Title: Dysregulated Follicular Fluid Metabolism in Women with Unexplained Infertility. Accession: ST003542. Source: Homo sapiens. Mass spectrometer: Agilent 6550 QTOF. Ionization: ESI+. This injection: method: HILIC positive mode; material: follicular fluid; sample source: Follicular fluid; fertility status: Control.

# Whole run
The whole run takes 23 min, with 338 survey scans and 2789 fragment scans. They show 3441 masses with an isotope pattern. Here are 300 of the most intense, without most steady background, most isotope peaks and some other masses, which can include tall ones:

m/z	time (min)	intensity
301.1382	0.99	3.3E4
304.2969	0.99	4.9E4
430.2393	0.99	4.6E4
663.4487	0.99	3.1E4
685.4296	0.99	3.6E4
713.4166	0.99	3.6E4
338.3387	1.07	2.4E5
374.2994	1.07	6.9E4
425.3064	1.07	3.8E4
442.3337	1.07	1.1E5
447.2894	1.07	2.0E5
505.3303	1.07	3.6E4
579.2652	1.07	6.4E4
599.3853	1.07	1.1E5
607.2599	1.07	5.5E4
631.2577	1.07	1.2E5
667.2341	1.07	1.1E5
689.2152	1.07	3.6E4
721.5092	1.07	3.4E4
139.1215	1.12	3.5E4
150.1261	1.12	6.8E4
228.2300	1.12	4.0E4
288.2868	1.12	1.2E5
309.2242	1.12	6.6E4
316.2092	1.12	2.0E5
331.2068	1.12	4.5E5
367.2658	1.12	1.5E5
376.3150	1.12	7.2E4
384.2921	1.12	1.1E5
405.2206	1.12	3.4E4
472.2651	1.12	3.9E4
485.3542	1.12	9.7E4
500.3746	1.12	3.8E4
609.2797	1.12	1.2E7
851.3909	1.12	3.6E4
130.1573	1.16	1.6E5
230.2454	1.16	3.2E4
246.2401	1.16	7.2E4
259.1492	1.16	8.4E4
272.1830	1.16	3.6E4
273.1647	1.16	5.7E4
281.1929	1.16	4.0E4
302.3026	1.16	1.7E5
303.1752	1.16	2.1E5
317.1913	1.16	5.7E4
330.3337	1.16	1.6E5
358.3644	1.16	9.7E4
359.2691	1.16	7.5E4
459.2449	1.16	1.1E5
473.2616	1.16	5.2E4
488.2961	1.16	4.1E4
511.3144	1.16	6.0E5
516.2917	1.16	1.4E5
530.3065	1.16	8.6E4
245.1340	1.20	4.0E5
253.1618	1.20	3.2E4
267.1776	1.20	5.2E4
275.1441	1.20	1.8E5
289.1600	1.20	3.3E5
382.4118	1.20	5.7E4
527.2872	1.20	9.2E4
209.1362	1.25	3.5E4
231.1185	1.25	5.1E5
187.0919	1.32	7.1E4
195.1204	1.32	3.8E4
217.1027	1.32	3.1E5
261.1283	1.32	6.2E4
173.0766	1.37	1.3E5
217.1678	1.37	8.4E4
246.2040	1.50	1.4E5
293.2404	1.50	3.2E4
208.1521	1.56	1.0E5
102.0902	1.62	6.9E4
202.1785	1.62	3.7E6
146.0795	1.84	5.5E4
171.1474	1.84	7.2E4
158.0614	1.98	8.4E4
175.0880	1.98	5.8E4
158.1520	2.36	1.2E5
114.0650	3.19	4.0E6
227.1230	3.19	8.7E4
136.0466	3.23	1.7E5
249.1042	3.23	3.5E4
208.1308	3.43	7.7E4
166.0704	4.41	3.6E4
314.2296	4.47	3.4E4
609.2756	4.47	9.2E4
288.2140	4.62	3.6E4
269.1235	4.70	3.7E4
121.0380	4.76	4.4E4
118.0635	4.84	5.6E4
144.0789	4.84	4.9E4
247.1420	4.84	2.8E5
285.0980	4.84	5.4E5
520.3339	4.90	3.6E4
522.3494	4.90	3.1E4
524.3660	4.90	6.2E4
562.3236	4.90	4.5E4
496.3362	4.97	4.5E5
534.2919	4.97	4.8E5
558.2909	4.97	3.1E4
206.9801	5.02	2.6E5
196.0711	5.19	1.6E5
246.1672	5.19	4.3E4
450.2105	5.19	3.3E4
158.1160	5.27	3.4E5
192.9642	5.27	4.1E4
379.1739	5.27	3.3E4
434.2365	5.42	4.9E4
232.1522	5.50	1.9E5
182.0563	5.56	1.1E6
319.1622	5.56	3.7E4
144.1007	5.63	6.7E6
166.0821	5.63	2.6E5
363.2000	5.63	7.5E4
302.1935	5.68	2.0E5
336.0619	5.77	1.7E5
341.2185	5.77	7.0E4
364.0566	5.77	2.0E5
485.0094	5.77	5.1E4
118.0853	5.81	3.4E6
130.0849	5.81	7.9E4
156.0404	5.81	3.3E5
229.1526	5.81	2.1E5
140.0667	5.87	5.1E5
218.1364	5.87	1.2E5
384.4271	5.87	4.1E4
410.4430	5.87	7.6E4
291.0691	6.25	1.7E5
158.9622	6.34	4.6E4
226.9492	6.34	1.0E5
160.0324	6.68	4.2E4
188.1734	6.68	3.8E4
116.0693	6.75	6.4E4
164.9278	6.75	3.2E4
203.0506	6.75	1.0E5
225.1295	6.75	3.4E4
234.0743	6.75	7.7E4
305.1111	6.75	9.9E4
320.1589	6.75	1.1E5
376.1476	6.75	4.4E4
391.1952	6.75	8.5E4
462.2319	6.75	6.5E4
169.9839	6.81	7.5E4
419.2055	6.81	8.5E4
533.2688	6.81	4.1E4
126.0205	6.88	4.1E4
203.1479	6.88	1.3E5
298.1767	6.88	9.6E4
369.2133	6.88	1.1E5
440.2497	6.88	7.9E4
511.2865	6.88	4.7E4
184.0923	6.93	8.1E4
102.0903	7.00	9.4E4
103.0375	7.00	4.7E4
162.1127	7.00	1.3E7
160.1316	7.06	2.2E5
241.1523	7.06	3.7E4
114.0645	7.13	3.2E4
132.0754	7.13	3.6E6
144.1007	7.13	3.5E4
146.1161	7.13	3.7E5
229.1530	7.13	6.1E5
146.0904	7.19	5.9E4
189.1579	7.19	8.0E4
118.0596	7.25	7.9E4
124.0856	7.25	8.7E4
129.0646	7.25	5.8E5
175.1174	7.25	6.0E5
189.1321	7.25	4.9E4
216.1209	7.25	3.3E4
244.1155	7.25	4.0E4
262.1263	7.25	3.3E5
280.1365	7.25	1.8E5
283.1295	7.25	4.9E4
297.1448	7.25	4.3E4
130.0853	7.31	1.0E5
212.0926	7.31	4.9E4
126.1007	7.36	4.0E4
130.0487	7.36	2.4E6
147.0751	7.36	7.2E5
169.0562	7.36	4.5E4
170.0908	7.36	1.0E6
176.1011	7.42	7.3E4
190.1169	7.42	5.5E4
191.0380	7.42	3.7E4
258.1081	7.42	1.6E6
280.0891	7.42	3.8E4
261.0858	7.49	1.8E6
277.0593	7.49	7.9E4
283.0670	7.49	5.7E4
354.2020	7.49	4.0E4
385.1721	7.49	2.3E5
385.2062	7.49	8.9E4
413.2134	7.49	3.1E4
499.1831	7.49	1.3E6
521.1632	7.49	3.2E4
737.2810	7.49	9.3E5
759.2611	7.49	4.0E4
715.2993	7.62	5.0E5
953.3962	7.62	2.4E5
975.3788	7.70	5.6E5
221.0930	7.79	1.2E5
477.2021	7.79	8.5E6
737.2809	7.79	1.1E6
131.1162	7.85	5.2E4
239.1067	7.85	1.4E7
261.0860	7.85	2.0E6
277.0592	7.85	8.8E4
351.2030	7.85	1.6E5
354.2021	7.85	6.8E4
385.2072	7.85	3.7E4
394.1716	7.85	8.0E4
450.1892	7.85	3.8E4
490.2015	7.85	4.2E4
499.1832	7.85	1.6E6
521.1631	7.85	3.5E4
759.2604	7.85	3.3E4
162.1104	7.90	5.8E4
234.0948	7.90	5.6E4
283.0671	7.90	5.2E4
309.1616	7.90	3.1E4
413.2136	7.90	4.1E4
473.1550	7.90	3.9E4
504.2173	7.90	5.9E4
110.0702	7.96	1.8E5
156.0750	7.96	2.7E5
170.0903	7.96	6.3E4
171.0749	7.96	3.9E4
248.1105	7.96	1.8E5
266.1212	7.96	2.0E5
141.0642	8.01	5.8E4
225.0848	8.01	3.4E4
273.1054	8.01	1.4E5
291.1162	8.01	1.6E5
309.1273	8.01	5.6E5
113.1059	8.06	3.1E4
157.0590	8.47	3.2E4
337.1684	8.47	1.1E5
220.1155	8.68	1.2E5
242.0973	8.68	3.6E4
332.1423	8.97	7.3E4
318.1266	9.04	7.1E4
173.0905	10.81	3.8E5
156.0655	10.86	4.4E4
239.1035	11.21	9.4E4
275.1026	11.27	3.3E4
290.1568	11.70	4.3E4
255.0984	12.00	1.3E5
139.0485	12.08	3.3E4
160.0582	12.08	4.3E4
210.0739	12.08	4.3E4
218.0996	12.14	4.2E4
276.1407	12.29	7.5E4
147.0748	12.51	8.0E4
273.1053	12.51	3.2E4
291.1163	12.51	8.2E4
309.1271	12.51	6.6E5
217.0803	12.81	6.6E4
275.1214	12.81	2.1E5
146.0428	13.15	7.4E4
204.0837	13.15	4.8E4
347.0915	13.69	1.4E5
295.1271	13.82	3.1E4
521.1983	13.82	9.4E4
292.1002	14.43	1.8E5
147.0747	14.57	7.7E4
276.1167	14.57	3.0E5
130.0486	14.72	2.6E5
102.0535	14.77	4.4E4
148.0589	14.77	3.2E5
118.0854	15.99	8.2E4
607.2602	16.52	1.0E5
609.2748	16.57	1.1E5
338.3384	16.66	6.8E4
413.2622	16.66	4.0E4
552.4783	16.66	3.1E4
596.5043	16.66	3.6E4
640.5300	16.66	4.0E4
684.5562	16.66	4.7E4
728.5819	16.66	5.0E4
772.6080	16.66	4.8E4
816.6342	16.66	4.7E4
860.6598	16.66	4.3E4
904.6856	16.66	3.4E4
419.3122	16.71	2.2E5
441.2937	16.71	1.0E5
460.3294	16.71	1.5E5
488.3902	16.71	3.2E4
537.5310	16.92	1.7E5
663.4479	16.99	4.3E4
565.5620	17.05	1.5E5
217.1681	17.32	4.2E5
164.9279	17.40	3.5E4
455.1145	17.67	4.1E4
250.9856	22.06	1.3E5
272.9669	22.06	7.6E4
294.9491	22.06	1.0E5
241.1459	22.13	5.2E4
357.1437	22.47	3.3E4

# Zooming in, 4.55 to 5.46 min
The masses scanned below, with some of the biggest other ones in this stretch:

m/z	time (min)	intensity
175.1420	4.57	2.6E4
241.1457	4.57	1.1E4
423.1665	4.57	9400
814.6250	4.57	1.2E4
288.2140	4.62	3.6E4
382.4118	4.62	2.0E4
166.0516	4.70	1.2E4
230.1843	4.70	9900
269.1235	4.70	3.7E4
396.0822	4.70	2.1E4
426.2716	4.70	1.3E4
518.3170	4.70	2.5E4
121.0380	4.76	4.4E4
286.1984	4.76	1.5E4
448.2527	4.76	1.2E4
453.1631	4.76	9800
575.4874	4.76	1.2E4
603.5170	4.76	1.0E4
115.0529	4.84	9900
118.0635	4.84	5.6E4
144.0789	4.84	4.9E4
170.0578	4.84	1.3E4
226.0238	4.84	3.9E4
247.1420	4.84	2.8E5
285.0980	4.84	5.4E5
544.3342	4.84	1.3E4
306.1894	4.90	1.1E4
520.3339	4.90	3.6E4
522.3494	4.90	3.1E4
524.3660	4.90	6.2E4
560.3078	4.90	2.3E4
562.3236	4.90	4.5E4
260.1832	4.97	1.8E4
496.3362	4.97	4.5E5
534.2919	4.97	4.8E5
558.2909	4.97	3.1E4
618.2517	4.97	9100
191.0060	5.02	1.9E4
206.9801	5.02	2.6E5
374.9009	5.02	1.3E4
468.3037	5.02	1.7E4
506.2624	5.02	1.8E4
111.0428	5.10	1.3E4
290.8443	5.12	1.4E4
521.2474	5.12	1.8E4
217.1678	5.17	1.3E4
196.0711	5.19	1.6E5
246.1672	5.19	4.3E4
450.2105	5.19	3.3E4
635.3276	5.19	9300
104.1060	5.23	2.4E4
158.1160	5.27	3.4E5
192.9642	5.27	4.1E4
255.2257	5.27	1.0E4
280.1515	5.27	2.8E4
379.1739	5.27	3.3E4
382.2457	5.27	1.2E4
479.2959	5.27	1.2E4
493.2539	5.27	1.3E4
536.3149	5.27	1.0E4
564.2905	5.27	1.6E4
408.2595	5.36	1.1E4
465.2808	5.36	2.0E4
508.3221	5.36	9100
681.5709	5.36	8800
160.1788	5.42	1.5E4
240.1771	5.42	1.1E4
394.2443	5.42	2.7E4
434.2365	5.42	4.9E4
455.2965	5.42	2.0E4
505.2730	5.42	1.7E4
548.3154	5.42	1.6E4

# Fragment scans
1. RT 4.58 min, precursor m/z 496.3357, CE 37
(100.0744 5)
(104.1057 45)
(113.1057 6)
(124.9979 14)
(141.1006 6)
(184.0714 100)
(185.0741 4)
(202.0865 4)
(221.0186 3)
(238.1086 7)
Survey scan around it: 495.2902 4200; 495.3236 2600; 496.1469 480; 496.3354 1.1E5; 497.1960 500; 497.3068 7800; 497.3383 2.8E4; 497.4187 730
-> lysophosphatidylcholine; LPC 16:0; C24H50NO7P; [M+H]+.
Assigned peaks: 100.0744: C5H10NO+ | 104.1057: C5H14NO+ | 124.9979: C2H6O4P+ | 184.0714: C5H15NO4P+

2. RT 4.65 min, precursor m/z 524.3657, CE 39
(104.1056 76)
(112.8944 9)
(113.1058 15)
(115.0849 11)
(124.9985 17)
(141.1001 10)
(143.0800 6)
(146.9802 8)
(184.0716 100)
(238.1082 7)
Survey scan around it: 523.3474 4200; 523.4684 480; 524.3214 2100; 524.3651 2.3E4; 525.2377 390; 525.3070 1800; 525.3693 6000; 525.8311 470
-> The ion is C26H55NO7P+. Class: Glycerophospholipids. A better scan would help confirm this.
Assigned peaks: 104.1056: C5H14NO+ | 124.9985: C2H6O4P+ | 184.0716: C5H15NO4P+

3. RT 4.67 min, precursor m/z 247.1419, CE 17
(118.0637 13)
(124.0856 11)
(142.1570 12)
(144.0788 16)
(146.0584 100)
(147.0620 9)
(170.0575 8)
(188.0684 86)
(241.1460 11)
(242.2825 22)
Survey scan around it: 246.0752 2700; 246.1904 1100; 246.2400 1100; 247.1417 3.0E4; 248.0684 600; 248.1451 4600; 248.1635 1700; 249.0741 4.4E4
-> The ion is C14H19N2O2+. A better scan would help confirm this.
Assigned peaks: 118.0637: C8H8N+ | 144.0788: C10H10N+ | 146.0584: C9H8NO+ | 188.0684: C11H10NO2+ (C3H9N lost)

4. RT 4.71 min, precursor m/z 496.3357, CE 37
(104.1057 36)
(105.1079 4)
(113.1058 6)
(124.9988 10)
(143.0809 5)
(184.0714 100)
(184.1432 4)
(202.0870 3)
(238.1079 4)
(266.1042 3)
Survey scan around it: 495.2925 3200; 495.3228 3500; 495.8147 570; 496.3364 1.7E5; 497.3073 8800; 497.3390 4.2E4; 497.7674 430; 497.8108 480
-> Level 3: LPC 16:0 | C24H50NO7P | [M+H]+.
Assigned peaks: 104.1057: C5H14NO+ | 124.9988: C2H6O4P+ | 184.0714: C5H15NO4P+

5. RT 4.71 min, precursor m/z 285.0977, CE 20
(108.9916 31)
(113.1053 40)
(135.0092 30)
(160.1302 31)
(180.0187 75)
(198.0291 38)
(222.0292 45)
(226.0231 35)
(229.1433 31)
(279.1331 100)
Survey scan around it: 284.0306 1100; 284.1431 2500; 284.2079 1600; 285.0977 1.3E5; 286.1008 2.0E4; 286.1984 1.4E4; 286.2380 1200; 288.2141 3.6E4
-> The ion is C14H18KN2O2+. This ion alone may not settle the call. Much of the strong signal is not assigned to this ion.

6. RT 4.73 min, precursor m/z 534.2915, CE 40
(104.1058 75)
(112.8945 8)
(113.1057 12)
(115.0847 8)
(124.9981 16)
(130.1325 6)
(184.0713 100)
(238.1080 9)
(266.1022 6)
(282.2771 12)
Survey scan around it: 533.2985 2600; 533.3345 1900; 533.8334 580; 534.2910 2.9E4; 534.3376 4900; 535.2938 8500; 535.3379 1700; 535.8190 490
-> Comes out with scan 1, and the two masses fit one molecule, C24H50NO7P, as [M+H]+ there and [M+K]+ here. A weak lead: LPC 16:0, C24H50NO7P, [M+K]+.
Assigned peaks: 104.1058: C5H14NO+ | 282.2771: C18H36NO+

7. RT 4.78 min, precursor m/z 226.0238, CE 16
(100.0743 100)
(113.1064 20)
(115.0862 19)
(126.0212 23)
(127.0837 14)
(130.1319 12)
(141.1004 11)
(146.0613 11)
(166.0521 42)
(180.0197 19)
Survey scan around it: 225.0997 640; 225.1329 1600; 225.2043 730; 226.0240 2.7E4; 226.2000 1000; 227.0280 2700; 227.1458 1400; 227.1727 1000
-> The ion is C11H9KNO2+. This ion alone may not settle the call. Much of the strong signal is not assigned to this ion.

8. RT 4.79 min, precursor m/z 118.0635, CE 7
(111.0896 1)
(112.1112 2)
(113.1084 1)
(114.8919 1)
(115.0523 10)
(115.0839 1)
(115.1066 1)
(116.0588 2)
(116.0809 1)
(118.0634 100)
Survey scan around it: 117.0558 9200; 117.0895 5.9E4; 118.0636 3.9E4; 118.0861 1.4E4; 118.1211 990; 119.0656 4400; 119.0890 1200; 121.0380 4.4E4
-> Comes out with scan 3, whose fragments include this mass, so it may be a piece broken off in the ion source. Without that clue: The ion is C8H8N+. May be an in-source fragment.

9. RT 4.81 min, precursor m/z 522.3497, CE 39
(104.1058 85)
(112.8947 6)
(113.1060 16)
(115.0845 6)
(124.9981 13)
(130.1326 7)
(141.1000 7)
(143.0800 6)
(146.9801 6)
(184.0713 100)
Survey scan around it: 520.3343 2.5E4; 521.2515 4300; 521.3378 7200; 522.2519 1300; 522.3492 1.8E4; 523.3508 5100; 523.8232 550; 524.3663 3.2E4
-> The ion is C26H53NO7P+.
Assigned peaks: 104.1058: C5H14NO+ | 124.9981: C2H6O4P+ | 184.0713: C5H15NO4P+

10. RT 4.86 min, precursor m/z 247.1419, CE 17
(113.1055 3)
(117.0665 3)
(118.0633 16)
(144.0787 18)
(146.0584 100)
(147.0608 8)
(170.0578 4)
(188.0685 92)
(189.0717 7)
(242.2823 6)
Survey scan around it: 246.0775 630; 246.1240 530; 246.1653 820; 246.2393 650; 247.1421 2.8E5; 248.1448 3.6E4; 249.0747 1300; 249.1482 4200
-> The ion is C14H19N2O2+.
Assigned peaks: 118.0633: C8H8N+ | 144.0787: C10H10N+ | 146.0584: C9H8NO+ | 170.0578: C11H8NO+ | 188.0685: C11H10NO2+ (C3H9N lost)

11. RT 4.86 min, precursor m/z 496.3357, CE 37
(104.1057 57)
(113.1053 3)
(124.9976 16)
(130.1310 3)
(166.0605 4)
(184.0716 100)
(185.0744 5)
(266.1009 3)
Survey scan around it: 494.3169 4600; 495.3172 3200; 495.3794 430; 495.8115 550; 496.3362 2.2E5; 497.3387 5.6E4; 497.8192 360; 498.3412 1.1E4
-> LPC 16:0, C24H50NO7P, [M+H]+; lysophosphatidylcholine by its class-specific fragments.
Assigned peaks: 104.1057: C5H14NO+ | 166.0605: C5H13NO3P+ | 184.0716: C5H15NO4P+

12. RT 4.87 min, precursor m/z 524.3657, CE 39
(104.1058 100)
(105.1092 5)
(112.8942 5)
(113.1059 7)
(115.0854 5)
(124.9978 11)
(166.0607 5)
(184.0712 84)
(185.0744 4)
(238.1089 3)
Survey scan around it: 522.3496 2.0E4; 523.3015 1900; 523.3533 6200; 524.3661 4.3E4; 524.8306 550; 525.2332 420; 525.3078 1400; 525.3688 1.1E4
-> The ion is C26H55NO7P+.
Assigned peaks: 104.1058: C5H14NO+ | 124.9978: C2H6O4P+ | 166.0607: C5H13NO3P+ | 184.0712: C5H15NO4P+

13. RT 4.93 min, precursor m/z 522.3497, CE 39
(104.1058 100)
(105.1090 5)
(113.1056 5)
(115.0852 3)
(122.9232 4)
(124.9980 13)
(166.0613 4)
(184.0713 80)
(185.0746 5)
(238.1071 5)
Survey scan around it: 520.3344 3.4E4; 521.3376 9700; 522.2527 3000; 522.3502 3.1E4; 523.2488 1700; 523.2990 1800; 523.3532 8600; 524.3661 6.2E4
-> The ion is C26H53NO7P+. Class: Glycerophospholipids.
Assigned peaks: 104.1058: C5H14NO+ | 124.9980: C2H6O4P+ | 166.0613: C5H13NO3P+ | 184.0713: C5H15NO4P+

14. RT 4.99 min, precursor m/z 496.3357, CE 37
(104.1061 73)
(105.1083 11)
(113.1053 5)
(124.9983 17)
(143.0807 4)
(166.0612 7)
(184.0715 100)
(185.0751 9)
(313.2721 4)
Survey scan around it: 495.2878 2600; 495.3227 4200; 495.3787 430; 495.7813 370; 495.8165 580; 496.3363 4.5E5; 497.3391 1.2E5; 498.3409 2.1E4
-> Fragments are those of a lysophosphatidylcholine. Mass fits LPC 16:0, C24H50NO7P, as [M+H]+.
Assigned peaks: 104.1061: C5H14NO+ | 124.9983: C2H6O4P+ | 166.0612: C5H13NO3P+ | 184.0715: C5H15NO4P+

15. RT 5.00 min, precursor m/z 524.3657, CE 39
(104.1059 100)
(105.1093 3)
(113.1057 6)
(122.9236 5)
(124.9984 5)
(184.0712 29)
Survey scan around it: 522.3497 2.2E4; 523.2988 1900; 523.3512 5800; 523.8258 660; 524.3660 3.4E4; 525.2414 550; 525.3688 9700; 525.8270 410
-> The ion is C26H55NO7P+.
Assigned peaks: 104.1059: C5H14NO+ | 124.9984: C2H6O4P+ | 184.0712: C5H15NO4P+

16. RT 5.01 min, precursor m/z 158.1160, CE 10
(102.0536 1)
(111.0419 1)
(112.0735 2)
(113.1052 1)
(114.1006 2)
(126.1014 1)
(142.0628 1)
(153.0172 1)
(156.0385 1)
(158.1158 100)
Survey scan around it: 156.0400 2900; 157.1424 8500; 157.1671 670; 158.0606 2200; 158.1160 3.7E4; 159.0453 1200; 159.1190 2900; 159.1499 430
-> Best ion formula, uncertain: C8H16NO2+.

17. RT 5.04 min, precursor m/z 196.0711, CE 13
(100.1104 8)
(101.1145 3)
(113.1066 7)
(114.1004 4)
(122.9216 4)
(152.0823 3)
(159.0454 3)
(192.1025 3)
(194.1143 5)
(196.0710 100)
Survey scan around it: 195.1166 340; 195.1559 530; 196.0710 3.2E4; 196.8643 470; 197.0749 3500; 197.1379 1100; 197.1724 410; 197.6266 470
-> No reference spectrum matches. No formula scored well. Precursor loses CO2 to 152.0823. Small ions: 100.1104 C6H14N+.

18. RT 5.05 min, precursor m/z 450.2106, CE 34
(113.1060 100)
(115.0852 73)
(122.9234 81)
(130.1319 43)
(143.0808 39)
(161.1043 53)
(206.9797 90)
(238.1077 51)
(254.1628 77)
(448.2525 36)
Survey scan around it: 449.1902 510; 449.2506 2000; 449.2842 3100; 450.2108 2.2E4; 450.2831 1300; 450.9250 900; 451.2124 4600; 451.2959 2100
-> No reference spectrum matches. No formula scored well. Small ions: 130.1319 C6H16N3+, 115.0852 C5H11N2O+, 113.1060 C6H13N2+.

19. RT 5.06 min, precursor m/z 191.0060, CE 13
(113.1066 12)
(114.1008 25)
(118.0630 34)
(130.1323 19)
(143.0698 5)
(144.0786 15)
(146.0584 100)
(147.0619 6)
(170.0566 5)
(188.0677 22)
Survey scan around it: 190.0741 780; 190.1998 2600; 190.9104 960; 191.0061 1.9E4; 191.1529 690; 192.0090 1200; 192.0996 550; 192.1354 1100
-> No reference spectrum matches. No formula scored well.

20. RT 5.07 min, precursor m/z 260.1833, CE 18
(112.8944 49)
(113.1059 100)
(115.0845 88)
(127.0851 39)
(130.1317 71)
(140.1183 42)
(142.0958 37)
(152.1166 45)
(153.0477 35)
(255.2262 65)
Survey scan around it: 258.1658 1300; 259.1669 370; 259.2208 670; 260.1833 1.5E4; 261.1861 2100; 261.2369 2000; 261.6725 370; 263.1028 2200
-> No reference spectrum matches. No formula scored well. Small ions: 152.1166 C8H14N3+, 113.1059 C6H13N2+.

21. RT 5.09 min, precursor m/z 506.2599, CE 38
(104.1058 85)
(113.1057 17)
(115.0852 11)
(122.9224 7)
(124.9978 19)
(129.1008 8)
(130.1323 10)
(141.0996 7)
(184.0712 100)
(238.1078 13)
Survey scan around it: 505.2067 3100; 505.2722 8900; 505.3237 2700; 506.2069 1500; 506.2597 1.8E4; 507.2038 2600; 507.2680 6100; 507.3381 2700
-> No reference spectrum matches. No formula scored well. Small ions: 130.1323 C6H16N3+, 115.0852 C5H11N2O+, 113.1057 C6H13N2+, 104.1058 C5H14NO+.

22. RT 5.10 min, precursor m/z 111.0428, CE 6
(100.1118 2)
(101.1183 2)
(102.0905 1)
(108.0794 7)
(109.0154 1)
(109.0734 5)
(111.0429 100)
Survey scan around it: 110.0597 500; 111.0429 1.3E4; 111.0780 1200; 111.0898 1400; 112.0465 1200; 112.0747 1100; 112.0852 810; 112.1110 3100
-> Best ion formula, uncertain: C6H7O2+. May be an in-source fragment.

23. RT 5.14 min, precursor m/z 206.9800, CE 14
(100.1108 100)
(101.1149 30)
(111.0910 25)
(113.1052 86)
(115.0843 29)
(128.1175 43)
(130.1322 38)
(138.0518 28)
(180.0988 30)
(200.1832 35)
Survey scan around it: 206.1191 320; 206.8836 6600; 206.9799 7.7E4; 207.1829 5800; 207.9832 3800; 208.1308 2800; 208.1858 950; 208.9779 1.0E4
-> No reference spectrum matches. No formula scored well.

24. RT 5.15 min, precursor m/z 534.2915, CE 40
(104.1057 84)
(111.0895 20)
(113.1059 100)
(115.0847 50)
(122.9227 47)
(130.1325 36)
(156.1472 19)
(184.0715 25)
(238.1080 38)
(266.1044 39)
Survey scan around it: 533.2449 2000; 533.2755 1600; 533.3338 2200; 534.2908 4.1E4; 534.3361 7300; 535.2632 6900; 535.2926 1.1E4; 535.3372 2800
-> This mass peaks at the same time as that of scan 1, and together they fit one molecule, C24H50NO7P, as [M+H]+ there and [M+K]+ here. So this ion is probably C24H50KNO7P+.

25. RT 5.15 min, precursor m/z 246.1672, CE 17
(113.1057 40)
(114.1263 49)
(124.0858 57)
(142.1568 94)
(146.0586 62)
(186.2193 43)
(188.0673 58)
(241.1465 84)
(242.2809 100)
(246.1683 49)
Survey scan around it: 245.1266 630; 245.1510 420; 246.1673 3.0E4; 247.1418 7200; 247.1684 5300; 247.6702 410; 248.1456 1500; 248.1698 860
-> The ion is C12H24NO4+. A better scan would help confirm this. Much of the strong signal is not assigned to this ion.

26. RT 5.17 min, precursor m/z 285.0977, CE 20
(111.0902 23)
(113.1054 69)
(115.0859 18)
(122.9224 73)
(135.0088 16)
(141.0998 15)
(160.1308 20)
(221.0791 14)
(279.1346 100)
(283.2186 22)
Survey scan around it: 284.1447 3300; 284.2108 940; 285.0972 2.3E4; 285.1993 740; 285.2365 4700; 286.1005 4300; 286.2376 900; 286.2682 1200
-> Best ion formula, uncertain: C14H18KN2O2+. This ion alone may not settle the call. Much of the strong signal is not assigned to this ion.

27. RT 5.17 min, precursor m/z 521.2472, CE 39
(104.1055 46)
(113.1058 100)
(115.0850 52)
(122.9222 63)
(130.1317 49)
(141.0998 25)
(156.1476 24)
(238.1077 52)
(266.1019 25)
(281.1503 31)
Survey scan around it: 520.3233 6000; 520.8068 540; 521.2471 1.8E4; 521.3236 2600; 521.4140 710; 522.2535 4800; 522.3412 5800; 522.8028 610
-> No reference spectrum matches. No formula scored well. Small ions: 156.1476 C8H18N3+, 115.0850 C5H11N2O+, 113.1058 C6H13N2+, 104.1055 C5H14NO+.

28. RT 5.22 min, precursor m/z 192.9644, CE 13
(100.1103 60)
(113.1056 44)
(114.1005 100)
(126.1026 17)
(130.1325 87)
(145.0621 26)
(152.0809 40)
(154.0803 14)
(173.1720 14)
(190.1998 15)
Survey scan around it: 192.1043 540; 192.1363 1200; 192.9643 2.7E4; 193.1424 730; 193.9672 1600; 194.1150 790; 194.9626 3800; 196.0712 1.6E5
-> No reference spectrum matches. No formula scored well.

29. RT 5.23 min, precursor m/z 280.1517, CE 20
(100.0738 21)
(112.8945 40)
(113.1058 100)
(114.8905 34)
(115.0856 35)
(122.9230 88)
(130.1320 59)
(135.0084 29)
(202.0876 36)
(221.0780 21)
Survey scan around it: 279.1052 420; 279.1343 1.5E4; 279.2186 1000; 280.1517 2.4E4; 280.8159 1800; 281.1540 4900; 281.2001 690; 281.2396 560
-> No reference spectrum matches. No formula scored well. Precursor loses C3H9N to 221.0780. Small ions: 130.1320 C6H16N3+, 115.0856 C5H11N2O+, 113.1058 C6H13N2+.

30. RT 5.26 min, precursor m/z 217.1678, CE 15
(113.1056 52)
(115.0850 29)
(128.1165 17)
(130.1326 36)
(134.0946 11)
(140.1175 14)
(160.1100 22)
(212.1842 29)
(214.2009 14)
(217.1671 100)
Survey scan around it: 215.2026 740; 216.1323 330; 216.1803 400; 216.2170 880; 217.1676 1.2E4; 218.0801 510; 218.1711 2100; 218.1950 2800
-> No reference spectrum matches. No formula scored well. Small ions: 160.1100 C11H14N+, 134.0946 C9H12N+, 113.1056 C6H13N2+.

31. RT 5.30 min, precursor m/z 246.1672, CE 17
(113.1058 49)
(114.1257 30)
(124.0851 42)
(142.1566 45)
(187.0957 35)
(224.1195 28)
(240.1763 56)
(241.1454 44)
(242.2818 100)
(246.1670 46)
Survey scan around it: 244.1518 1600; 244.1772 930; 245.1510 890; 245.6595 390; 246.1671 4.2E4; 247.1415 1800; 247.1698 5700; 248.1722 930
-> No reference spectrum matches. No formula scored well. Precursor loses C5H8O4 to 114.1257. Small ions: 124.0851 C6H10N3+, 113.1058 C6H13N2+.

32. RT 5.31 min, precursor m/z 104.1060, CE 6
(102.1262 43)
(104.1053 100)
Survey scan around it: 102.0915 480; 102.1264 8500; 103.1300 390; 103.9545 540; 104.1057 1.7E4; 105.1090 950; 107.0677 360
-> Best ion formula, uncertain: C5H14NO+. May be an in-source fragment.

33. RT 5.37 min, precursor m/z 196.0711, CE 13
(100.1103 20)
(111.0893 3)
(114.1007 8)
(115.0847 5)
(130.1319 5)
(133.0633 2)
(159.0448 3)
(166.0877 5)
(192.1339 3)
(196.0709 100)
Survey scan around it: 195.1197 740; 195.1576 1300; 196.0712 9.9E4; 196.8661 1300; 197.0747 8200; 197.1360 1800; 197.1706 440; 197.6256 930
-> Best ion formula, uncertain: C8H15KNO2+. This ion alone may not settle the call.

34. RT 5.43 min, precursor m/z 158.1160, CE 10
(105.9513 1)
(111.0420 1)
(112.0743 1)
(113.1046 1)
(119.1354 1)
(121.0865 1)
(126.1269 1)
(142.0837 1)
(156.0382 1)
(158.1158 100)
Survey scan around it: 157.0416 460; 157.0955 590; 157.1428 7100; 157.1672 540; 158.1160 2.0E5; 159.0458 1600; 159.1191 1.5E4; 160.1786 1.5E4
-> Best ion formula, uncertain: C8H16NO2+. A better scan would help confirm this.

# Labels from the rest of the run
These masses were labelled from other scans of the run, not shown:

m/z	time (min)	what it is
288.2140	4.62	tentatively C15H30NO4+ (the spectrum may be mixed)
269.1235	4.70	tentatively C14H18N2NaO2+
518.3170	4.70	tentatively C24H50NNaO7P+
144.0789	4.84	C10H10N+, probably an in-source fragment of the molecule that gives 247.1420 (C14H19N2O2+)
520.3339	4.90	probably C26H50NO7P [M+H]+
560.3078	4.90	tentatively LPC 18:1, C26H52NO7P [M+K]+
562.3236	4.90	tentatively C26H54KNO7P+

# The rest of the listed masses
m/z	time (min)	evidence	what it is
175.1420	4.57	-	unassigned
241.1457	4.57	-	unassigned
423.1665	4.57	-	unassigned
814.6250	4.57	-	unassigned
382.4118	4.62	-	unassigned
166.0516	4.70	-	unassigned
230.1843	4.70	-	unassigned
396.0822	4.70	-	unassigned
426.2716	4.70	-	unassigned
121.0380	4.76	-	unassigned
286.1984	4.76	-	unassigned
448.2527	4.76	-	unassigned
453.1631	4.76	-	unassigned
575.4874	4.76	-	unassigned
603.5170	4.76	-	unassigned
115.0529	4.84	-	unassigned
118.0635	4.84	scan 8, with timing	C8H8N+, probably an in-source fragment of the molecule that gives 247.1420 (C14H19N2O2+)
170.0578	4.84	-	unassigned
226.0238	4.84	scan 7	probably C11H9KNO2+ (the spectrum may be mixed)
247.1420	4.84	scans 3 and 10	probably C14H19N2O2+
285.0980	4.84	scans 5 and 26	probably C14H18KN2O2+ (the spectrum may be mixed)
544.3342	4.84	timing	probably [M+Na]+ of the molecule that gives 560.3078 (tentatively LPC 18:1)
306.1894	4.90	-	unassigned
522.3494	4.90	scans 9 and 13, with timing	probably [M+H]+ of the molecule that gives 560.3078 (tentatively LPC 18:1)
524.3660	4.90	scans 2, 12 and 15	probably C26H55NO7P+
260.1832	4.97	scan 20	unassigned
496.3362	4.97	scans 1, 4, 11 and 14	LPC 16:0, C24H50NO7P [M+H]+
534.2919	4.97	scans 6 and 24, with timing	probably [M+K]+ of the molecule that gives 496.3362 (LPC 16:0)
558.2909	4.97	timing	probably [M+K]+ of the molecule that gives 520.3339 (C26H50NO7P)
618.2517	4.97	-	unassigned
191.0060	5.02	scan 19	unassigned
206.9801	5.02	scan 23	unassigned
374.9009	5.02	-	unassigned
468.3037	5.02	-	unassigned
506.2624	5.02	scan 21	unassigned
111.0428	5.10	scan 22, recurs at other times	tentatively C6H7O2+ (perhaps background, or a peak's tail)
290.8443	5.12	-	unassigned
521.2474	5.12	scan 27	unassigned
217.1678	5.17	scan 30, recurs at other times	unassigned (perhaps background, or a peak's tail)
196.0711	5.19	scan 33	tentatively C8H15KNO2+
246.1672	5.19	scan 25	probably C12H24NO4+ (the spectrum may be mixed)
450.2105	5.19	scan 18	unassigned
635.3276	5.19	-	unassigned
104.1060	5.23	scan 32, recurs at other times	tentatively C5H14NO+ (perhaps background, or a peak's tail)
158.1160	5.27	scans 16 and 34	tentatively C8H16NO2+
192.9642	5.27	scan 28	unassigned
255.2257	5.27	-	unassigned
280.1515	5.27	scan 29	unassigned
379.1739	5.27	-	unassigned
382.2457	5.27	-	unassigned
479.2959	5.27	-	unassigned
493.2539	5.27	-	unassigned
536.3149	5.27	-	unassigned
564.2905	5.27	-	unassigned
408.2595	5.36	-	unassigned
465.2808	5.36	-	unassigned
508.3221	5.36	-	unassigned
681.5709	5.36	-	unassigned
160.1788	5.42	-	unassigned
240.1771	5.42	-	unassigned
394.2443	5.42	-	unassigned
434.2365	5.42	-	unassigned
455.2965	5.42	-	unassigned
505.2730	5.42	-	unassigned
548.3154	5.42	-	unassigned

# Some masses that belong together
- At 4.90 min, 3 masses probably come from one molecule, tentatively LPC 18:1 (C26H52NO7P): 560.3078 [M+K]+, 522.3494 [M+H]+ and 544.3342 [M+Na]+.
- At 4.90 min, 2 masses probably come from one molecule, C26H50NO7P: 520.3339 [M+H]+ and 558.2909 [M+K]+.
- At 4.97 min, 2 masses probably come from one molecule, LPC 16:0 (C24H50NO7P): 496.3362 [M+H]+ and 534.2919 [M+K]+.